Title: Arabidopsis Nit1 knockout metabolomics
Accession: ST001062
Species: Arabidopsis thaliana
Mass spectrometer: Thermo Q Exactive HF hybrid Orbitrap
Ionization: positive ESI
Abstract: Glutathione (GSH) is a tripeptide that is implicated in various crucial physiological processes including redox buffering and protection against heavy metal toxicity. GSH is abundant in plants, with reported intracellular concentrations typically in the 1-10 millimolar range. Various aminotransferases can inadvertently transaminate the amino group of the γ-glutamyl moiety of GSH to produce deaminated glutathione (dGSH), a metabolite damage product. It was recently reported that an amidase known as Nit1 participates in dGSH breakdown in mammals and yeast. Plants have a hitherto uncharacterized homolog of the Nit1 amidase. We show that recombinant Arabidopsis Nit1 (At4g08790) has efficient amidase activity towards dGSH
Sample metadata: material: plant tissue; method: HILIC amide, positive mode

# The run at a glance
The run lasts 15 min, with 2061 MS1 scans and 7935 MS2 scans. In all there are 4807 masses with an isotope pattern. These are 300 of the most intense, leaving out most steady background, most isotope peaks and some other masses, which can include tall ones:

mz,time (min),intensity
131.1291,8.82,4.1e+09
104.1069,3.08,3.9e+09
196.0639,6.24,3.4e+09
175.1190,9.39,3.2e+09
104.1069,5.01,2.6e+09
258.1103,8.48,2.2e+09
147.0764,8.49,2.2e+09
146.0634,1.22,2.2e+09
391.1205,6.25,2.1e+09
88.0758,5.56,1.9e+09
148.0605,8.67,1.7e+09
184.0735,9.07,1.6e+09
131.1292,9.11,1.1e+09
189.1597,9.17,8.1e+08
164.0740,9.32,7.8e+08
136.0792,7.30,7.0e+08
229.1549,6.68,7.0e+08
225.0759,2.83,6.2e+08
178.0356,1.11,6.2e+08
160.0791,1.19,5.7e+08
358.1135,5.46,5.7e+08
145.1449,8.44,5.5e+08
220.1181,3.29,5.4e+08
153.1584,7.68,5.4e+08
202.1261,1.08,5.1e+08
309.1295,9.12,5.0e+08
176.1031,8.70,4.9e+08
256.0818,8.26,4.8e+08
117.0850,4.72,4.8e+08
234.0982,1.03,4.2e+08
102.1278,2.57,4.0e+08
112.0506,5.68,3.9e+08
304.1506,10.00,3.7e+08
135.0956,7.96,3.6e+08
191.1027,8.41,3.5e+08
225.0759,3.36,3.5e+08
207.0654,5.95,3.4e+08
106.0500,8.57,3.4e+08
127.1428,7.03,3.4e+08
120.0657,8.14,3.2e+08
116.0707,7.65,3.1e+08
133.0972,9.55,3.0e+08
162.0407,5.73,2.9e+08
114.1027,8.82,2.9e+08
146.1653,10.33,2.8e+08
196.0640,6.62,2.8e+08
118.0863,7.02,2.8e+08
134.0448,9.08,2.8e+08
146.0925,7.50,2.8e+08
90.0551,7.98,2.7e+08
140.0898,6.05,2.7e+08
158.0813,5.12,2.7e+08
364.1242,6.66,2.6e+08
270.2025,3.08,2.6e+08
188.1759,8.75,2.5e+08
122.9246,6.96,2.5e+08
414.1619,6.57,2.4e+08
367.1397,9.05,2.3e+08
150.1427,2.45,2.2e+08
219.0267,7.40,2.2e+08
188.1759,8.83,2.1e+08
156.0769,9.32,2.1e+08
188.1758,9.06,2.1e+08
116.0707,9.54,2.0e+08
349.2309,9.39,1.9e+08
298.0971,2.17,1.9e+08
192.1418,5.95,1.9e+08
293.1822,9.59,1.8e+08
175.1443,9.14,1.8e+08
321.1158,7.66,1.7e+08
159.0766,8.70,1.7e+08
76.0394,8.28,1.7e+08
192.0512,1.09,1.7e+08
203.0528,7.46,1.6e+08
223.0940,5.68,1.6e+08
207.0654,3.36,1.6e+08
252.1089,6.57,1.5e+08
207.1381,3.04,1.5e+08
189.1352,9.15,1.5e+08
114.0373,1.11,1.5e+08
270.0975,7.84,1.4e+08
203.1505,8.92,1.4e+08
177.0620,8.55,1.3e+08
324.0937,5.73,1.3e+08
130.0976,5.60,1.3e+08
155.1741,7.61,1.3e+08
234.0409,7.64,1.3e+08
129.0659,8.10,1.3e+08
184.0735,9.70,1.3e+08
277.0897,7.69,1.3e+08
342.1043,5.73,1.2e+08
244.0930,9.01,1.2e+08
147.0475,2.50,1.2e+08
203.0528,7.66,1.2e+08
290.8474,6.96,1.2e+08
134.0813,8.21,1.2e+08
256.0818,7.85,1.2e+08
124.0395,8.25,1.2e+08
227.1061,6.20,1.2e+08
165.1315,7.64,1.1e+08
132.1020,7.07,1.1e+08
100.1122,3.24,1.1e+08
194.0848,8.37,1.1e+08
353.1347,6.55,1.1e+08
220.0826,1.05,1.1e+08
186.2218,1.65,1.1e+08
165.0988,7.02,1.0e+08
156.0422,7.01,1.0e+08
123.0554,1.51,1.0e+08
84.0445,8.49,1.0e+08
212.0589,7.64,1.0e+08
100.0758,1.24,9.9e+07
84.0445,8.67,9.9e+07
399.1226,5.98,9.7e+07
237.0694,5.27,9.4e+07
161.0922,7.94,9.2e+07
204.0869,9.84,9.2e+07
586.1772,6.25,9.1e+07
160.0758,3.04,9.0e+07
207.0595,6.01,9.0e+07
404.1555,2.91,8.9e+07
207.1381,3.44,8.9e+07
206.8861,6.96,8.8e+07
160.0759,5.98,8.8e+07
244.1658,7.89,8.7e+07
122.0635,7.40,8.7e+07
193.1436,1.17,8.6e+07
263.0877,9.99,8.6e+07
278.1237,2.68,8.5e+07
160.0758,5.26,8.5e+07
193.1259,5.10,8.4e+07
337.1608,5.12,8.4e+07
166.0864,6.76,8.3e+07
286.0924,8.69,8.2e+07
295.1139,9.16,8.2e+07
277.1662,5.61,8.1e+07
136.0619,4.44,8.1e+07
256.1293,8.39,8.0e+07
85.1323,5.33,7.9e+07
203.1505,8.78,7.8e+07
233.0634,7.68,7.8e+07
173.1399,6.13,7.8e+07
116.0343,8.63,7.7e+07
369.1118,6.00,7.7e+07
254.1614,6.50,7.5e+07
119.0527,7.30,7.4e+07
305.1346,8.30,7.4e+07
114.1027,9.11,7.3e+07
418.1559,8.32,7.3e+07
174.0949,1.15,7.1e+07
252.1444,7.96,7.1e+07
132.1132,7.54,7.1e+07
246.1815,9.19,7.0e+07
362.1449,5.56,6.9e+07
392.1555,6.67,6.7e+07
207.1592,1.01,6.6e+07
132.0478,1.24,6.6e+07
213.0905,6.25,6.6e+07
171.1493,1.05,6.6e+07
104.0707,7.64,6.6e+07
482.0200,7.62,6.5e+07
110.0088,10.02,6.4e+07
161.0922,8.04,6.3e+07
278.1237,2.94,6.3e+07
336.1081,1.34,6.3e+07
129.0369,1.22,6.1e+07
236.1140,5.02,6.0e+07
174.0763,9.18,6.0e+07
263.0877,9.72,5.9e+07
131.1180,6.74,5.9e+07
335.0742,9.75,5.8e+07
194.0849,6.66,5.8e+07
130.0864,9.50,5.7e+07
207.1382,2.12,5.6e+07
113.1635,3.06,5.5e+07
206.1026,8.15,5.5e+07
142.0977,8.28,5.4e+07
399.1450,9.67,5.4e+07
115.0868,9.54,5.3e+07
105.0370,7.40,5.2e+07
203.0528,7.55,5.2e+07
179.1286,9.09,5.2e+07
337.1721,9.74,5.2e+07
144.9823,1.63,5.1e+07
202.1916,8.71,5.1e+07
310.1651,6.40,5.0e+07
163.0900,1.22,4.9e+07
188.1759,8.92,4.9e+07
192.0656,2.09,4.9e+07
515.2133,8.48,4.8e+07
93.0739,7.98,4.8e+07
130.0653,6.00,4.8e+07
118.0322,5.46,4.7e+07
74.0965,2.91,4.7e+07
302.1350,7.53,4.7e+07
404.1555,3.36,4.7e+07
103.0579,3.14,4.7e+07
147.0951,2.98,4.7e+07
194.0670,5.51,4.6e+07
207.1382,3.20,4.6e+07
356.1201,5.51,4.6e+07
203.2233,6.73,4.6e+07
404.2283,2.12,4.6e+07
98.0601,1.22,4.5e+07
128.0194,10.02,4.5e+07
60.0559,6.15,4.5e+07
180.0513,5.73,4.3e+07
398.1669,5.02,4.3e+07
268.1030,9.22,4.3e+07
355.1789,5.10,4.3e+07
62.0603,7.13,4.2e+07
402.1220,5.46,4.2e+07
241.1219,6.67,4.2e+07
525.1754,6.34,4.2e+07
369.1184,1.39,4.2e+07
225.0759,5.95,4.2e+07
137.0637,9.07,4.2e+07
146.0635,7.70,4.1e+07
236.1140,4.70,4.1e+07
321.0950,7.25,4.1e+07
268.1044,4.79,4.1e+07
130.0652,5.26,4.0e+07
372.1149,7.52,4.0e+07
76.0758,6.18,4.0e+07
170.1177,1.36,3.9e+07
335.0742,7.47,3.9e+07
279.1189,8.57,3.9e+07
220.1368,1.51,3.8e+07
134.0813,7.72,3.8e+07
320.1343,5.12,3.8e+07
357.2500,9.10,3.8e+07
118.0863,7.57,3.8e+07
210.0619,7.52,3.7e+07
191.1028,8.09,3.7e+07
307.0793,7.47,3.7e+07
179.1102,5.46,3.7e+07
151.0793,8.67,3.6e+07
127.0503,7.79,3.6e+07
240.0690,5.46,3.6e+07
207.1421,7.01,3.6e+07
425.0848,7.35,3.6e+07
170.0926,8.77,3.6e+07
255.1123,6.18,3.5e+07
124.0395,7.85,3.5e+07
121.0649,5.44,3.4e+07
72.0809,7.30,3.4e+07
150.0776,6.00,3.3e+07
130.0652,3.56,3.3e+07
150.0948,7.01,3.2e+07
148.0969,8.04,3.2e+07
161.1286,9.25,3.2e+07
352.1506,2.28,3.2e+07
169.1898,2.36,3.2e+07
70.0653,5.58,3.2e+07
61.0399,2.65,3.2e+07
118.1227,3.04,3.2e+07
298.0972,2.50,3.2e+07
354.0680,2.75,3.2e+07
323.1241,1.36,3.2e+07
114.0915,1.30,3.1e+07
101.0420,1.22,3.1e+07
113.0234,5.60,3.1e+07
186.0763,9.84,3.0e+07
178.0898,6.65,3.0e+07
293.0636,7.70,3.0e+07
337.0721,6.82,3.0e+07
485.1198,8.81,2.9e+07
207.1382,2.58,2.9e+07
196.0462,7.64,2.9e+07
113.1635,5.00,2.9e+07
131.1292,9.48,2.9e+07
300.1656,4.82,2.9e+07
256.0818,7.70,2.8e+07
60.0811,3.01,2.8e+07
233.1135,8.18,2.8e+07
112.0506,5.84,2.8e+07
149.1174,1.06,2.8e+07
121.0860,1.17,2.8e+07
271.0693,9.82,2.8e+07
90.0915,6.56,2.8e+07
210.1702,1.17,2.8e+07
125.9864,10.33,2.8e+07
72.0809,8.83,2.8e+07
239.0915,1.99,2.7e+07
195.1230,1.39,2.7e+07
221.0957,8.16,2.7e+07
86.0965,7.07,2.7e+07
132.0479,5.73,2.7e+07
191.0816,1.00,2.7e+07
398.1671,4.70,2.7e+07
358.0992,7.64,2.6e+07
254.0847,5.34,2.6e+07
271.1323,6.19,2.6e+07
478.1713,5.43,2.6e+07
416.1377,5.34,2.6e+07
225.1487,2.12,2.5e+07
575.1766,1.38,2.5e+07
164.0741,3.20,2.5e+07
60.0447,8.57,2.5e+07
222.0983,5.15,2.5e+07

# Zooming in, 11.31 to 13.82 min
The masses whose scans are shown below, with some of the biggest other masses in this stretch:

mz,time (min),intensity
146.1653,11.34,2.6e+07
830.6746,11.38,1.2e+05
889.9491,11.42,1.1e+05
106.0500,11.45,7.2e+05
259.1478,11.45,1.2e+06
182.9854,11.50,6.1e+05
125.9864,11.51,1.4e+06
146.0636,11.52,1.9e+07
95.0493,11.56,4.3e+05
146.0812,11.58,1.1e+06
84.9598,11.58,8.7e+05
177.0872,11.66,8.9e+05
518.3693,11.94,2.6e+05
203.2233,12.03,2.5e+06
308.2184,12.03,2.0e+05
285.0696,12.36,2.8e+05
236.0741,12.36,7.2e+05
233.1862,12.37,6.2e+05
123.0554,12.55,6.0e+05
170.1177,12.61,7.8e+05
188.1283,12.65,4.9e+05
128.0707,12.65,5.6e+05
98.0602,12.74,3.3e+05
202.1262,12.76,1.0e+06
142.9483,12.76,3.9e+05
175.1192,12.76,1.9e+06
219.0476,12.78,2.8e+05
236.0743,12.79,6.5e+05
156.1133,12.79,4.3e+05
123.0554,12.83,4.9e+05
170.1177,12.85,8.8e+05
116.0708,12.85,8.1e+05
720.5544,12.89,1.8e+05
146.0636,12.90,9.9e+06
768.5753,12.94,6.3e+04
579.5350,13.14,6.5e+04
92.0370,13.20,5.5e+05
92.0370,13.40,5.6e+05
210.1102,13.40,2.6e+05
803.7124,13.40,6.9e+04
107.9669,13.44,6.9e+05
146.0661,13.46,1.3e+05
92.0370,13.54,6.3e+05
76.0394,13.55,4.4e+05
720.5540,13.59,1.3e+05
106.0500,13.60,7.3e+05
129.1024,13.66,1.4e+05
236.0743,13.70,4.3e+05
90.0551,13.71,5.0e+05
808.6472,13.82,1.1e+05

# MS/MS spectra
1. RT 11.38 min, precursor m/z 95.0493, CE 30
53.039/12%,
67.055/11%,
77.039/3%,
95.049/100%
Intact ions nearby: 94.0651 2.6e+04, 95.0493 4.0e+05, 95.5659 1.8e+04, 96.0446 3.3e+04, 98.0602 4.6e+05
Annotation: Composition C6H7O+; not identified further. Possibly formed in the source.
Annotated peaks: 53.039: C4H5+ (loss of C2H2O); 67.055: C5H7+ (loss of CO); 77.039: C6H5+ (loss of H2O); 95.049: C6H7O+ precursor

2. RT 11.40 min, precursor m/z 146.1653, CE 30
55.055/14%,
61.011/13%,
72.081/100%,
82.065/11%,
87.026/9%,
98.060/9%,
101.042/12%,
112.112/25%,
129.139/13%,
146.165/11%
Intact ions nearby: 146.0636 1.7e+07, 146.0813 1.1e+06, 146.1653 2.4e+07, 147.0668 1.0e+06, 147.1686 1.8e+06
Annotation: C7H19N3, seen as [M+H]+. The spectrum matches spermidine, NCCCCNCCCN (MSI level 2). Compound class: Organic nitrogen compounds / Organonitrogen compounds.
Annotated peaks: 55.055: C4H7+; 72.081: C4H10N+ (*CCCCN); 129.139: C7H17N2+ (loss of NH3); 146.165: C7H20N3+ precursor

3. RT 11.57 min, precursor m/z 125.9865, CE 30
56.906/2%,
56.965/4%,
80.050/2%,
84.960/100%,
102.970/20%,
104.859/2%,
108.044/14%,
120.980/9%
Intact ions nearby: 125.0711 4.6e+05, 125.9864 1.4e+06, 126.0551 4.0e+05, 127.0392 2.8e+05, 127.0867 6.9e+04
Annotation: Probably not a sample metabolite as such: calcium adduct ion, CaC3H4NO2+.

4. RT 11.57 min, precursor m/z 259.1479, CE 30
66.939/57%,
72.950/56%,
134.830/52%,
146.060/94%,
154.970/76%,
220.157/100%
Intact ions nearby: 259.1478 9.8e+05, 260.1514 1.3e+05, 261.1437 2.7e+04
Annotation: Reads as inorganic or metal-containing ion. This scan alone may not settle the call.

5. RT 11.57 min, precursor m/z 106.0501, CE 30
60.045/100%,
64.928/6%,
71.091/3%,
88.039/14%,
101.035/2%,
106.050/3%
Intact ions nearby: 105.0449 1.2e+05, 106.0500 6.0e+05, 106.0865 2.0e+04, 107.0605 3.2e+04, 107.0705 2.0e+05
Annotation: Tentatively SERINE, NC(CO)C(=O)O (C3H7NO3, [M+H]+). Class: Carboxylic acids and derivatives.
Annotated peaks: 60.045: C2H6NO+ (loss of CH2O2); 88.039: C3H6NO2+ (loss of H2O); 106.050: C3H8NO3+ precursor
Chance of each structure for C3H7NO3 [M+H]+: SERINE, NC(CO)C(=O)O (0.62); other (0.38)

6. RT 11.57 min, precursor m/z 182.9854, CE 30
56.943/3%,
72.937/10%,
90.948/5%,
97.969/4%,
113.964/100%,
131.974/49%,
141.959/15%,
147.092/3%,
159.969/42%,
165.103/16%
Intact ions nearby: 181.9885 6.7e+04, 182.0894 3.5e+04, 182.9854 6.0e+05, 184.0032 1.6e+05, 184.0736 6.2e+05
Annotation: Reads as inorganic or metal-containing ion.

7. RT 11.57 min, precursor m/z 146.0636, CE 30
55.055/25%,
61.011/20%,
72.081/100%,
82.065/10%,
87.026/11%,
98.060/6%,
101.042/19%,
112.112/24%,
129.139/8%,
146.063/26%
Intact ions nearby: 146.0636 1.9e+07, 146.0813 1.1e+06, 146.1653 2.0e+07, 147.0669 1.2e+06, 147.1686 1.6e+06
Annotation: Ion C6H12NOS+, likely [M+H]+ of C6H11NOS; structure open. Class: Sulfoxides. The spectrum may be mixed.
Annotated peaks: 55.055: C4H7+ (loss of C2H5NOS); 61.011: C2H5S+ (loss of C4H7NO); 72.081: C4H10N+ (loss of C2H2OS); 82.065: C5H8N+ (loss of CH4OS); 87.026: C4H7S+ (loss of C2H5NO); 98.060: C5H8NO+ (loss of CH4S); 101.042: C5H9S+ (loss of CH3NO); 146.063: C6H12NOS+ precursor
Chance of each structure for C6H11NOS [M+H]+: 5-methylsulfinylpentyl nitrile, C[S+]([O-])CCCCC#N (0.54); other (0.46)

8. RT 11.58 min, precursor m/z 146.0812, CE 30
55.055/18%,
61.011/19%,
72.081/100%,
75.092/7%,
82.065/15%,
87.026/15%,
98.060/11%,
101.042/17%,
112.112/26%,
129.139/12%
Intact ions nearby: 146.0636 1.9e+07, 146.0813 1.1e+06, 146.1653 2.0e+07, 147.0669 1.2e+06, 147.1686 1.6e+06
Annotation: Ion C6H12NO3+, likely [M+H]+ of C6H11NO3; structure open. Class: Carboxylic acids and derivatives. The spectrum may be mixed.
Annotated peaks: 55.055: C4H7+ (loss of C2H5NO3); 72.081: C4H10N+ (loss of C2H2O3); 82.065: C5H8N+ (loss of CH2O2 + H2O); 98.060: C5H8NO+ (loss of CH4O2)
Chance of each structure for C6H11NO3 [M+H]+: 2-formamido-3-methylbutanoic acid, CC(C)C(NC=O)C(=O)O (0.07); 3-amino-4-methyl-2-oxopentanoic acid, CC(C)C(N)C(=O)C(=O)O (0.05); N-Isobutyrylglycine, CC(C)C(=O)NCC(=O)O (0.04); other (0.84)

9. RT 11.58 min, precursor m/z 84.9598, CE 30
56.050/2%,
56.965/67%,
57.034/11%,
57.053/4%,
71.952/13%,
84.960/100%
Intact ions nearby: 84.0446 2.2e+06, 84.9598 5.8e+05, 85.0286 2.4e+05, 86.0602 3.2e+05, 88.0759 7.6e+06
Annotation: Reads as inorganic or metal-containing ion.

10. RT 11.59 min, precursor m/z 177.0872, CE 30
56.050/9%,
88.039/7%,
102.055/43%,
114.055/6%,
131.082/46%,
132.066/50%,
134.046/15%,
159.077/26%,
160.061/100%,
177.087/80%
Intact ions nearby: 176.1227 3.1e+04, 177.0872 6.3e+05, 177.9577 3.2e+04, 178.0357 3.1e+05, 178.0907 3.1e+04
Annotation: [M+H]+ of C6H12N2O4, probably 2-[2-aminoethyl(carboxymethyl)amino]acetic acid, NCCN(CC(=O)O)CC(=O)O. Class: Carboxylic acids and derivatives.
Annotated peaks: 56.050: C3H6N+; 88.039: C3H6NO2+ (loss of C3H7NO2); 102.055: C4H8NO2+ (loss of C2H5NO2); 114.055: C5H8NO2+ (loss of CH5NO2); 131.082: C5H11N2O2+ (loss of CH2O2); 132.066: C5H10NO3+ (loss of CH3NO); 134.046: C4H8NO4+ (loss of C2H5N); 159.077: C6H11N2O3+ (loss of H2O); 160.061: C6H10NO4+ (loss of NH3); 177.087: C6H13N2O4+ precursor
Chance of each structure for C6H12N2O4 [M+H]+: 2-[2-aminoethyl(carboxymethyl)amino]acetic acid, NCCN(CC(=O)O)CC(=O)O (0.71); Ethylenediaminediacetic acid, O=C(O)CNCCNCC(=O)O (0.04); other (0.25)

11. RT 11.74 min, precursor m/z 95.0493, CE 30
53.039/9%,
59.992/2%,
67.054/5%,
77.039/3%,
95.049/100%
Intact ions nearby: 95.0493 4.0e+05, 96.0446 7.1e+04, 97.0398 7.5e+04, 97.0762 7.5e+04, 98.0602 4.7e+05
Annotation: Composition C6H7O+; not identified further. Possibly formed in the source.
Annotated peaks: 53.039: C4H5+ (loss of C2H2O); 67.054: C5H7+ (loss of CO); 77.039: C6H5+ (loss of H2O); 95.049: C6H7O+ precursor

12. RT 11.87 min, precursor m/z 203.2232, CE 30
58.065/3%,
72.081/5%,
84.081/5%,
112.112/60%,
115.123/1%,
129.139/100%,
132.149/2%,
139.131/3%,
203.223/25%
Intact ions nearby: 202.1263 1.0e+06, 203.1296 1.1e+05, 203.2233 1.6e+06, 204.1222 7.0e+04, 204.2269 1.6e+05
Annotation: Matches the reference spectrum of Spermine. Formula C10H26N4, ion [M+H]+, structure NCCCNCCCCNCCCN. Regioisomers cannot be ruled out by MS2. Class: Organic nitrogen compounds > Organonitrogen compounds.
Annotated peaks: 58.065: C3H8N+; 72.081: C4H10N+; 84.081: C5H10N+; 129.139: C7H17N2+ (*CCCCNCCCN); 203.223: C10H27N4+ precursor

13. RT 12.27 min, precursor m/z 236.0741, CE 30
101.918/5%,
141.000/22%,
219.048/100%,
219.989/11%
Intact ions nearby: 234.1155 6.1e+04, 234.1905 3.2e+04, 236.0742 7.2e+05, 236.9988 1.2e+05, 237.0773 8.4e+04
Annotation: Composition C12H14NO2S+; not identified further.
Annotated peaks: 141.000: C6H5O2S+ (loss of C6H9N); 219.048: C12H11O2S+ (loss of NH3)

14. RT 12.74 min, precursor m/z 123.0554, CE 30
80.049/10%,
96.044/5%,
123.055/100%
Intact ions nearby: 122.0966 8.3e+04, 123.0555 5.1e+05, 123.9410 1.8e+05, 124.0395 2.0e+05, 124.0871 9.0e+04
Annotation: C6H6N2O, seen as [M+H]+; assigned to Nicotinamide, NC(=O)c1cccnc1. Class: Pyridines and derivatives.
Annotated peaks: 80.049: C5H6N+ (loss of HNCO); 96.044: C5H6NO+ (loss of HCN); 123.055: C6H7N2O+ precursor
Chance of each structure for C6H6N2O [M+H]+: Nicotinamide, NC(=O)c1cccnc1 (0.93); Isonicotinamide, NC(=O)c1ccncc1 (0.04); other (0.03)

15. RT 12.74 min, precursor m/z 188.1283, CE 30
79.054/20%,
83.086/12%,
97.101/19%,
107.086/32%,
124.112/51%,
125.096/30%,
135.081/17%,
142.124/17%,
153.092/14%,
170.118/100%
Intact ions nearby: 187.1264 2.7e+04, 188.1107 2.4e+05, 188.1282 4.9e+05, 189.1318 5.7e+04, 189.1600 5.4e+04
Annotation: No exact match. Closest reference: Azelaic acid, O=C(O)CCCCCCCC(=O)O ([M+H]+ 189.1121), shifted by -0.9840 (+HN -O). So [M+H]+ of C9H17NO3. Treat the relationship as a lead only.
Annotated peaks: 79.054: C6H7+; 83.086: C6H11+; 97.101: C7H13+ (loss of C2H5NO3); 107.086: C8H11+; 124.112: C8H14N+ (loss of CH2O2 + H2O); 125.096: C8H13O+ (loss of CH5NO2); 135.081: C9H11O+ (loss of 2 H2O + NH3); 142.124: C8H16NO+ (loss of CH2O2); 153.092: C9H13O2+ (loss of H2O + NH3); 170.118: C9H16NO2+ (loss of H2O)

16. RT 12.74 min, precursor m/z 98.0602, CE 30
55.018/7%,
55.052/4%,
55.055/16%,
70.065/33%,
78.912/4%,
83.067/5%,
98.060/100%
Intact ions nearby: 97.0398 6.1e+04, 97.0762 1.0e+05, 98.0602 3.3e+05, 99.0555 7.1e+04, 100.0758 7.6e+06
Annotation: Composition C5H8NO+; not identified further.
Annotated peaks: 55.018: C3H3O+ (loss of C2H5N); 55.055: C4H7+ (loss of HNCO); 70.065: C4H8N+ (loss of CO); 98.060: C5H8NO+ precursor

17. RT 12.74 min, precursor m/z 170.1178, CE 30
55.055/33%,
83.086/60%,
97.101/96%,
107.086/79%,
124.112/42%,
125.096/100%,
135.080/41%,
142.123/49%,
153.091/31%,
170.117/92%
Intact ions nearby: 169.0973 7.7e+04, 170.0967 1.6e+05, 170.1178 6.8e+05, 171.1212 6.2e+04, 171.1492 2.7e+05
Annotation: Composition C9H16NO2+; not identified further.
Annotated peaks: 55.055: C4H7+; 83.086: C6H11+ (loss of C3H5NO2); 97.101: C7H13+ (loss of C2H3NO2); 107.086: C8H11+ (loss of CH5NO2); 124.112: C8H14N+ (loss of CH2O2); 125.096: C8H13O+ (loss of CH3NO); 135.080: C9H11O+ (loss of H2O + NH3); 142.123: C8H16NO+ (loss of CO); 153.091: C9H13O2+ (loss of NH3); 170.117: C9H16NO2+ precursor

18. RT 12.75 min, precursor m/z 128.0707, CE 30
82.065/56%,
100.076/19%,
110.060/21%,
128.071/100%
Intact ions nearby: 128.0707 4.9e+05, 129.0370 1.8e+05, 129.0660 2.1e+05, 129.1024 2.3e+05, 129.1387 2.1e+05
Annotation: Composition C6H10NO2+; not identified further.
Annotated peaks: 82.065: C5H8N+ (loss of CH2O2); 100.076: C5H10NO+ (loss of CO); 110.060: C6H8NO+ (loss of H2O); 128.071: C6H10NO2+ precursor

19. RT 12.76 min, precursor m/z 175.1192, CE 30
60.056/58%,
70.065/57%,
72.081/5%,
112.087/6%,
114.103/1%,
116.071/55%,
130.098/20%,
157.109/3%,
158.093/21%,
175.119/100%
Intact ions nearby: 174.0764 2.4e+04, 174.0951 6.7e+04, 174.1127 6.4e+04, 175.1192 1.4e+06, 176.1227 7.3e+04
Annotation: Putatively Arginine (C6H14N4O2, [M+H]+): NC(N)=NCCCC(N)C(=O)O. Class: Carboxylic acids and derivatives.
Annotated peaks: 70.065: C4H8N+; 72.081: C4H10N+; 112.087: C5H10N3+ (loss of CH5NO2); 114.103: C5H12N3+ (loss of CH3NO2); 116.071: C5H10NO2+ (*CCCC(N)C(=O)O); 130.098: C5H12N3O+ (loss of CH3NO); 157.109: C6H13N4O+ (loss of H2O); 158.093: C6H12N3O2+ (loss of NH3); 175.119: C6H15N4O2+ precursor

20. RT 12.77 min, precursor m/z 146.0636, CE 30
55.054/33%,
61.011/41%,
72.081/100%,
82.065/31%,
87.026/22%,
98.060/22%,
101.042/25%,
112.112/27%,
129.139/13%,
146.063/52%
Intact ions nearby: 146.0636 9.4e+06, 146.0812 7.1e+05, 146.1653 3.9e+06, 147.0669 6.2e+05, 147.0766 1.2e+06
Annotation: Composition C6H12NOS+; not identified further. Class: Sulfoxides.
Annotated peaks: 55.054: C4H7+ (loss of C2H5NOS); 61.011: C2H5S+ (loss of C4H7NO); 72.081: C4H10N+ (loss of C2H2OS); 82.065: C5H8N+ (loss of CH4OS); 87.026: C4H7S+ (loss of C2H5NO); 98.060: C5H8NO+ (loss of CH4S); 101.042: C5H9S+ (loss of CH3NO); 146.063: C6H12NOS+ precursor

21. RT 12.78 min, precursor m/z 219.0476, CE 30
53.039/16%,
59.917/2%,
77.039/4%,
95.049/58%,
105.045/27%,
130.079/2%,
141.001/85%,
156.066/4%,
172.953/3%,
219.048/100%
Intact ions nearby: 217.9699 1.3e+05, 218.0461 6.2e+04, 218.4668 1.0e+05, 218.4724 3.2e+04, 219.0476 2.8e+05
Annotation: Composition C12H11O2S+; not identified further. Class: Benzene and substituted derivatives.
Annotated peaks: 53.039: C4H5+; 77.039: C6H5+; 95.049: C6H7O+; 141.001: C6H5O2S+ (loss of C6H6); 219.048: C12H11O2S+ precursor

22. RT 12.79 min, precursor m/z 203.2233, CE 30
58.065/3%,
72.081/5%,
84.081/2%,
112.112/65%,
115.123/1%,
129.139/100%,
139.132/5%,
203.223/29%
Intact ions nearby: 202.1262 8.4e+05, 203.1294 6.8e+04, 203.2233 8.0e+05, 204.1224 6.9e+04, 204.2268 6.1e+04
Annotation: [M+H]+, C10H26N4, NCCCNCCCCNCCCN, Spermine [level 2]. Class: Organic nitrogen compounds / Organonitrogen compounds.
Annotated peaks: 58.065: C3H8N+; 72.081: C4H10N+; 84.081: C5H10N+; 129.139: C7H17N2+ (*CCCCNCCCN); 203.223: C10H27N4+ precursor

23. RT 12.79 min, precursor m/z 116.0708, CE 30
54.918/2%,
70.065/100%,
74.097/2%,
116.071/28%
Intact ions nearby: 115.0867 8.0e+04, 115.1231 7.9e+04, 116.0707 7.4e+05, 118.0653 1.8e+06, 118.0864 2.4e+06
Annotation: Composition C5H10NO2+; not identified further. Class: Carboxylic acids and derivatives. Possibly formed in the source.
Annotated peaks: 70.065: C4H8N+ (loss of CH2O2); 116.071: C5H10NO2+ precursor

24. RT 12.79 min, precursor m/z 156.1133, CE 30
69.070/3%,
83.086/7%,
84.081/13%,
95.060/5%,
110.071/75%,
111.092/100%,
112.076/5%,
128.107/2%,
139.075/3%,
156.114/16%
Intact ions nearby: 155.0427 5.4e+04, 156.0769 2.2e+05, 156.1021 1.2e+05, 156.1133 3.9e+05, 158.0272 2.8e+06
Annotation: Composition C7H14N3O+; not identified further. Class: Carboxylic acids and derivatives.
Annotated peaks: 83.086: C6H11+ (loss of CH3N3O); 84.081: C5H10N+ (loss of C2H4N2O); 95.060: C5H7N2+ (loss of C2H7NO); 110.071: C5H8N3+ (loss of C2H6O); 111.092: C6H11N2+ (loss of CH3NO); 156.114: C7H14N3O+ precursor

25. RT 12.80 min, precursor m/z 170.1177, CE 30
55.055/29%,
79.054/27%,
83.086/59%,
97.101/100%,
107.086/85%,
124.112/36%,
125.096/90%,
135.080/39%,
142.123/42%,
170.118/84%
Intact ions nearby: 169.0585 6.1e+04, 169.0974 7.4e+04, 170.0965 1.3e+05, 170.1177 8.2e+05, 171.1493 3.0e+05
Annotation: Composition C9H16NO2+; not identified further.
Annotated peaks: 55.055: C4H7+; 79.054: C6H7+ (loss of C3H9NO2); 83.086: C6H11+ (loss of C3H5NO2); 97.101: C7H13+ (loss of C2H3NO2); 107.086: C8H11+ (loss of CH5NO2); 124.112: C8H14N+ (loss of CH2O2); 125.096: C8H13O+ (loss of CH3NO); 135.080: C9H11O+ (loss of H2O + NH3); 142.123: C8H16NO+ (loss of CO); 170.118: C9H16NO2+ precursor

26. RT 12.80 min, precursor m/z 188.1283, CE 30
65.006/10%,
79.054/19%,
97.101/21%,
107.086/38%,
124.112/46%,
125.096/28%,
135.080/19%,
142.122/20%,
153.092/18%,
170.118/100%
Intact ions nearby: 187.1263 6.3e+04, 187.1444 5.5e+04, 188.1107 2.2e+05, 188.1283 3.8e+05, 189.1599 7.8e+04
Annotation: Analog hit: Azelaic acid | O=C(O)CCCCCCCC(=O)O | [M+H]+ | delta -0.9840 | +HN -O. Ion C9H18NO3+, neutral C9H17NO3. The scaffold is a hypothesis.
Annotated peaks: 79.054: C6H7+; 97.101: C7H13+ (loss of C2H5NO3); 107.086: C8H11+; 124.112: C8H14N+ (loss of CH2O2 + H2O); 125.096: C8H13O+ (loss of CH5NO2); 135.080: C9H11O+ (loss of 2 H2O + NH3); 142.122: C8H16NO+ (loss of CH2O2); 153.092: C9H13O2+ (loss of H2O + NH3); 170.118: C9H16NO2+ (loss of H2O)

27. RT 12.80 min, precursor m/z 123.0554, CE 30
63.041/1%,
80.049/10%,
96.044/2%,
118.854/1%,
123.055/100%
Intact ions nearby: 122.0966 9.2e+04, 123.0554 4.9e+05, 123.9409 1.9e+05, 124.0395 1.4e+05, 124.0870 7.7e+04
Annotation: Ion C6H7N2O+, likely [M+H]+ of C6H6N2O; structure open.
Annotated peaks: 80.049: C5H6N+ (loss of HNCO); 96.044: C5H6NO+ (loss of HCN); 123.055: C6H7N2O+ precursor
Chance of each structure for C6H6N2O [M+H]+: Nicotinamide, NC(=O)c1cccnc1 (0.48); Isonicotinamide, NC(=O)c1ccncc1 (0.30); other (0.22)

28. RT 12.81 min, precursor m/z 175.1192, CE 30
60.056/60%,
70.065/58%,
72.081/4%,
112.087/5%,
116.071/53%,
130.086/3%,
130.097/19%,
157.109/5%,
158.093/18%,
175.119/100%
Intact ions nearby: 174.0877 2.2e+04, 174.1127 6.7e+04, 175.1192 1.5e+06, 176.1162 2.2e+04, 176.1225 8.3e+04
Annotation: [M+H]+, C6H14N4O2, NC(N)=NCCCC(N)C(=O)O, Arginine [level 2]. (Organic acids and derivatives > Carboxylic acids and derivatives).
Annotated peaks: 70.065: C4H8N+; 72.081: C4H10N+; 112.087: C5H10N3+ (loss of CH5NO2); 116.071: C5H10NO2+ (*CCCC(N)C(=O)O); 130.097: C5H12N3O+ (loss of CH3NO); 157.109: C6H13N4O+ (loss of H2O); 158.093: C6H12N3O2+ (loss of NH3); 175.119: C6H15N4O2+ precursor

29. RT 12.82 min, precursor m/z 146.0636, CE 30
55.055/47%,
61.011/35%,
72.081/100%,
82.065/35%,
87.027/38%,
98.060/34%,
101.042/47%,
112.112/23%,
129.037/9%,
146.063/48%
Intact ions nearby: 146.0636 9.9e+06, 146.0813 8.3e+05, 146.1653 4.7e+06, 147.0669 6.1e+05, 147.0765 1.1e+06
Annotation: Composition C6H12NOS+; not identified further. Class: Sulfoxides.
Annotated peaks: 55.055: C4H7+ (loss of C2H5NOS); 61.011: C2H5S+ (loss of C4H7NO); 72.081: C4H10N+ (loss of C2H2OS); 82.065: C5H8N+ (loss of CH4OS); 87.027: C4H7S+ (loss of C2H5NO); 98.060: C5H8NO+ (loss of CH4S); 101.042: C5H9S+ (loss of CH3NO); 129.037: C6H9OS+ (loss of NH3); 146.063: C6H12NOS+ precursor

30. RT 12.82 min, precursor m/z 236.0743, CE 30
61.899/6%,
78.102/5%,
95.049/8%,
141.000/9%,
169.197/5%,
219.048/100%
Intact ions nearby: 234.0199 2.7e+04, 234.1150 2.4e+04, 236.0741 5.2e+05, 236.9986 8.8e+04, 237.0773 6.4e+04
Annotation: C12H10O2S, seen as [M+NH4]+; assigned to Diphenylsulfone, O=S(=O)(c1ccccc1)c1ccccc1. Class: Benzene and substituted derivatives.
Annotated peaks: 95.049: C6H7O+; 141.000: C6H5O2S+ (*S(=O)(=O)c1ccccc1); 219.048: C12H11O2S+ (loss of NH3)
Chance of each structure for C12H10O2S [M+NH4]+: Diphenylsulfone, O=S(=O)(c1ccccc1)c1ccccc1 (0.95); other (0.05)

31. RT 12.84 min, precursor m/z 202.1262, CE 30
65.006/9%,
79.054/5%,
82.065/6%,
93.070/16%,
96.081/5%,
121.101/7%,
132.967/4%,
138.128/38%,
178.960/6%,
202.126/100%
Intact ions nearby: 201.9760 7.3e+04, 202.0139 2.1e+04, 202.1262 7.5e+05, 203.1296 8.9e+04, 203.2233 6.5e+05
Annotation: Formula C10H19NOS, ion [M+H]+. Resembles 9-methanesulfinylnonanenitrile (CS(=O)CCCCCCCCC#N) but not peak for peak; possibly an isomer. Compound class: Organosulfur compounds > Sulfoxides.
Annotated peaks: 79.054: C6H7+; 82.065: C5H8N+; 93.070: C7H9+; 96.081: C6H10N+; 121.101: C9H13+; 138.128: C9H16N+ (loss of CH4OS); 202.126: C10H20NOS+ precursor

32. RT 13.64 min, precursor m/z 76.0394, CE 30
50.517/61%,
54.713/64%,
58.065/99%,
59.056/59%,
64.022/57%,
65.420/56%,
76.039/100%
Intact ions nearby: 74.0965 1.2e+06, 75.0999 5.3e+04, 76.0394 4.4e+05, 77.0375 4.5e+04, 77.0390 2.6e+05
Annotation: Best ion formula, uncertain: C2H6NO2+. Some main peaks are unassigned, so the spectrum may be mixed.

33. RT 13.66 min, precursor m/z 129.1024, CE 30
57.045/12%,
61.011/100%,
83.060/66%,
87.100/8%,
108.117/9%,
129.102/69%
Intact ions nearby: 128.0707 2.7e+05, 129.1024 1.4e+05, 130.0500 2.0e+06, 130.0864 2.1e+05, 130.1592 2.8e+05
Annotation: Best ion formula, uncertain: C6H13N2O+. The spectrum may be mixed.

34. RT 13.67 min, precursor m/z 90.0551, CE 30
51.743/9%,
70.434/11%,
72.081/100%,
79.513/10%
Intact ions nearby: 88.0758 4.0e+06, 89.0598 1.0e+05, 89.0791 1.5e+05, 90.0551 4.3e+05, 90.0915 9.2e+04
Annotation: Composition C3H8NO2+; not identified further. This scan alone may not settle the call. Some main peaks are unassigned, so the spectrum may be mixed.

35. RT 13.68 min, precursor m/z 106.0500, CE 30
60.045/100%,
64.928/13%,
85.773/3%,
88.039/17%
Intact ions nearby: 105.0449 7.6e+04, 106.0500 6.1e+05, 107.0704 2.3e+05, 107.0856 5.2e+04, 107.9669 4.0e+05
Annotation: Tentatively SERINE, NC(CO)C(=O)O (C3H7NO3, [M+H]+). Class: Carboxylic acids and derivatives.
Annotated peaks: 60.045: C2H6NO+ (loss of CH2O2); 88.039: C3H6NO2+ (loss of H2O)
Chance of each structure for C3H7NO3 [M+H]+: SERINE, NC(CO)C(=O)O (0.62); other (0.38)

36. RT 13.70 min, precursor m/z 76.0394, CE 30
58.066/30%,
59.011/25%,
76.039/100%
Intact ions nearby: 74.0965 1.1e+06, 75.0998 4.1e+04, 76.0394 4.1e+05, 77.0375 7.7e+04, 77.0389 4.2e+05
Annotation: Composition C2H6NO2+; not identified further. This scan alone may not settle the call.

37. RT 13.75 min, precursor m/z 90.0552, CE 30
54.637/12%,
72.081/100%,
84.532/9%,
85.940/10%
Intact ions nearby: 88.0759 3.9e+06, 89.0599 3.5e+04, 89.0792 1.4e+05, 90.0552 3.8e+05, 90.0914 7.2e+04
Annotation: Composition C3H8NO2+; not identified further. This scan alone may not settle the call. Some main peaks are unassigned, so the spectrum may be mixed.

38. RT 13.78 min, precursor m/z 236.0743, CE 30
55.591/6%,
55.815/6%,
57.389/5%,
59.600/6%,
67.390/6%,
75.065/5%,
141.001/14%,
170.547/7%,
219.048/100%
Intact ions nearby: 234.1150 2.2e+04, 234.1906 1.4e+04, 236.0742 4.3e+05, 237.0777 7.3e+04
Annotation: Best ion formula, uncertain: C12H14NO2S+.
Annotated peaks: 141.001: C6H5O2S+ (loss of C6H9N); 219.048: C12H11O2S+ (loss of NH3)

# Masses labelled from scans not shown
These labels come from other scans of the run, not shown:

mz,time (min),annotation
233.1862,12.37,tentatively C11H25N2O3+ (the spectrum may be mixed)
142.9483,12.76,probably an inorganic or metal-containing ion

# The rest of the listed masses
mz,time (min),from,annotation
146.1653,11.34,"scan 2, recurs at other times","putatively spermidine, C7H19N3 [M+H]+ (perhaps background, or a peak's tail)"
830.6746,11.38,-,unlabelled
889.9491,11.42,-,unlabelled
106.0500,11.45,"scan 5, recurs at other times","tentatively SERINE, C3H7NO3 [M+H]+ (perhaps background, or a peak's tail)"
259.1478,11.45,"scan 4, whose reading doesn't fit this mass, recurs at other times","unlabelled (perhaps background, or a peak's tail)"
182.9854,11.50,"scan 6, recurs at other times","probably an inorganic or metal-containing ion (perhaps background, or a peak's tail)"
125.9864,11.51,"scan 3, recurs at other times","probably a calcium adduct ion (perhaps background, or a peak's tail)"
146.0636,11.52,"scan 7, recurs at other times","probably C6H11NOS [M+H]+ (the spectrum may be mixed) (perhaps background, or a peak's tail)"
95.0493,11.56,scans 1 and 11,C6H7O+
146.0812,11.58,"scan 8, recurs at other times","probably C6H11NO3 [M+H]+ (the spectrum may be mixed) (perhaps background, or a peak's tail)"
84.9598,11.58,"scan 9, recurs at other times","probably an inorganic or metal-containing ion (perhaps background, or a peak's tail)"
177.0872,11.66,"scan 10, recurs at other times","likely 2-[2-aminoethyl(carboxymethyl)amino]acetic acid, C6H12N2O4 [M+H]+, usually a lab contaminant (perhaps background, or a peak's tail)"
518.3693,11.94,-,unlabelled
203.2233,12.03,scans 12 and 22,"putatively Spermine, C10H26N4 [M+H]+"
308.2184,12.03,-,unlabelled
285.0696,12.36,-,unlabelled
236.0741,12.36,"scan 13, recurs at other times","C12H14NO2S+ (perhaps background, or a peak's tail)"
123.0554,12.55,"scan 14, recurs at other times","Nicotinamide, C6H6N2O [M+H]+ (perhaps background, or a peak's tail)"
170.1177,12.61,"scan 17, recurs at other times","C9H16NO2+ (perhaps background, or a peak's tail)"
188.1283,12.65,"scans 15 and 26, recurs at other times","probably C9H17NO3 [M+H]+ (perhaps background, or a peak's tail)"
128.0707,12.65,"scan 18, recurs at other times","C6H10NO2+ (perhaps background, or a peak's tail)"
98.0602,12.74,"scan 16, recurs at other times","C5H8NO+ (perhaps background, or a peak's tail)"
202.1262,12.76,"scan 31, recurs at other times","tentatively 9-methanesulfinylnonanenitrile or an isomer, C10H19NOS [M+H]+ (perhaps background, or a peak's tail)"
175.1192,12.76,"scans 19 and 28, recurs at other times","putatively Arginine, C6H14N4O2 [M+H]+ (perhaps background, or a peak's tail)"
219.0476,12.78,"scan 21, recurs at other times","C12H11O2S+ (perhaps background, or a peak's tail)"
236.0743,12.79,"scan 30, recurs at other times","Diphenylsulfone, C12H10O2S [M+NH4]+, usually a lab contaminant (perhaps background, or a peak's tail)"
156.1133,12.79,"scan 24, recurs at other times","C7H14N3O+ (perhaps background, or a peak's tail)"
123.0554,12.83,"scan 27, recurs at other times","probably C6H6N2O [M+H]+ (perhaps background, or a peak's tail)"
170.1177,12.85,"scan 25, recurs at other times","C9H16NO2+ (perhaps background, or a peak's tail)"
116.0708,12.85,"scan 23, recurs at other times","C5H10NO2+ (perhaps background, or a peak's tail)"
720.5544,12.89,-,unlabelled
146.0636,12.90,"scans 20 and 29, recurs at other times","C6H12NOS+ (perhaps background, or a peak's tail)"
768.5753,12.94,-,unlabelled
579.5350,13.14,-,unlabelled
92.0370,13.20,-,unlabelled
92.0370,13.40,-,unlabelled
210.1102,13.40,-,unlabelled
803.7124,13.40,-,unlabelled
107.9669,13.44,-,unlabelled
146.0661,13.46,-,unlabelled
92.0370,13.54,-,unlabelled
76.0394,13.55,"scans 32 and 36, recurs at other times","tentatively C2H6NO2+ (the spectrum may be mixed) (perhaps background, or a peak's tail)"
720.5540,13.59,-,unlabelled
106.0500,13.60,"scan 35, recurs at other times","tentatively SERINE, C3H7NO3 [M+H]+ (perhaps background, or a peak's tail)"
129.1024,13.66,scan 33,tentatively C6H13N2O+ (the spectrum may be mixed)
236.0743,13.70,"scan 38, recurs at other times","tentatively C12H14NO2S+ (perhaps background, or a peak's tail)"
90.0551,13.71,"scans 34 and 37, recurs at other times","probably C3H8NO2+ (the spectrum may be mixed) (perhaps background, or a peak's tail)"
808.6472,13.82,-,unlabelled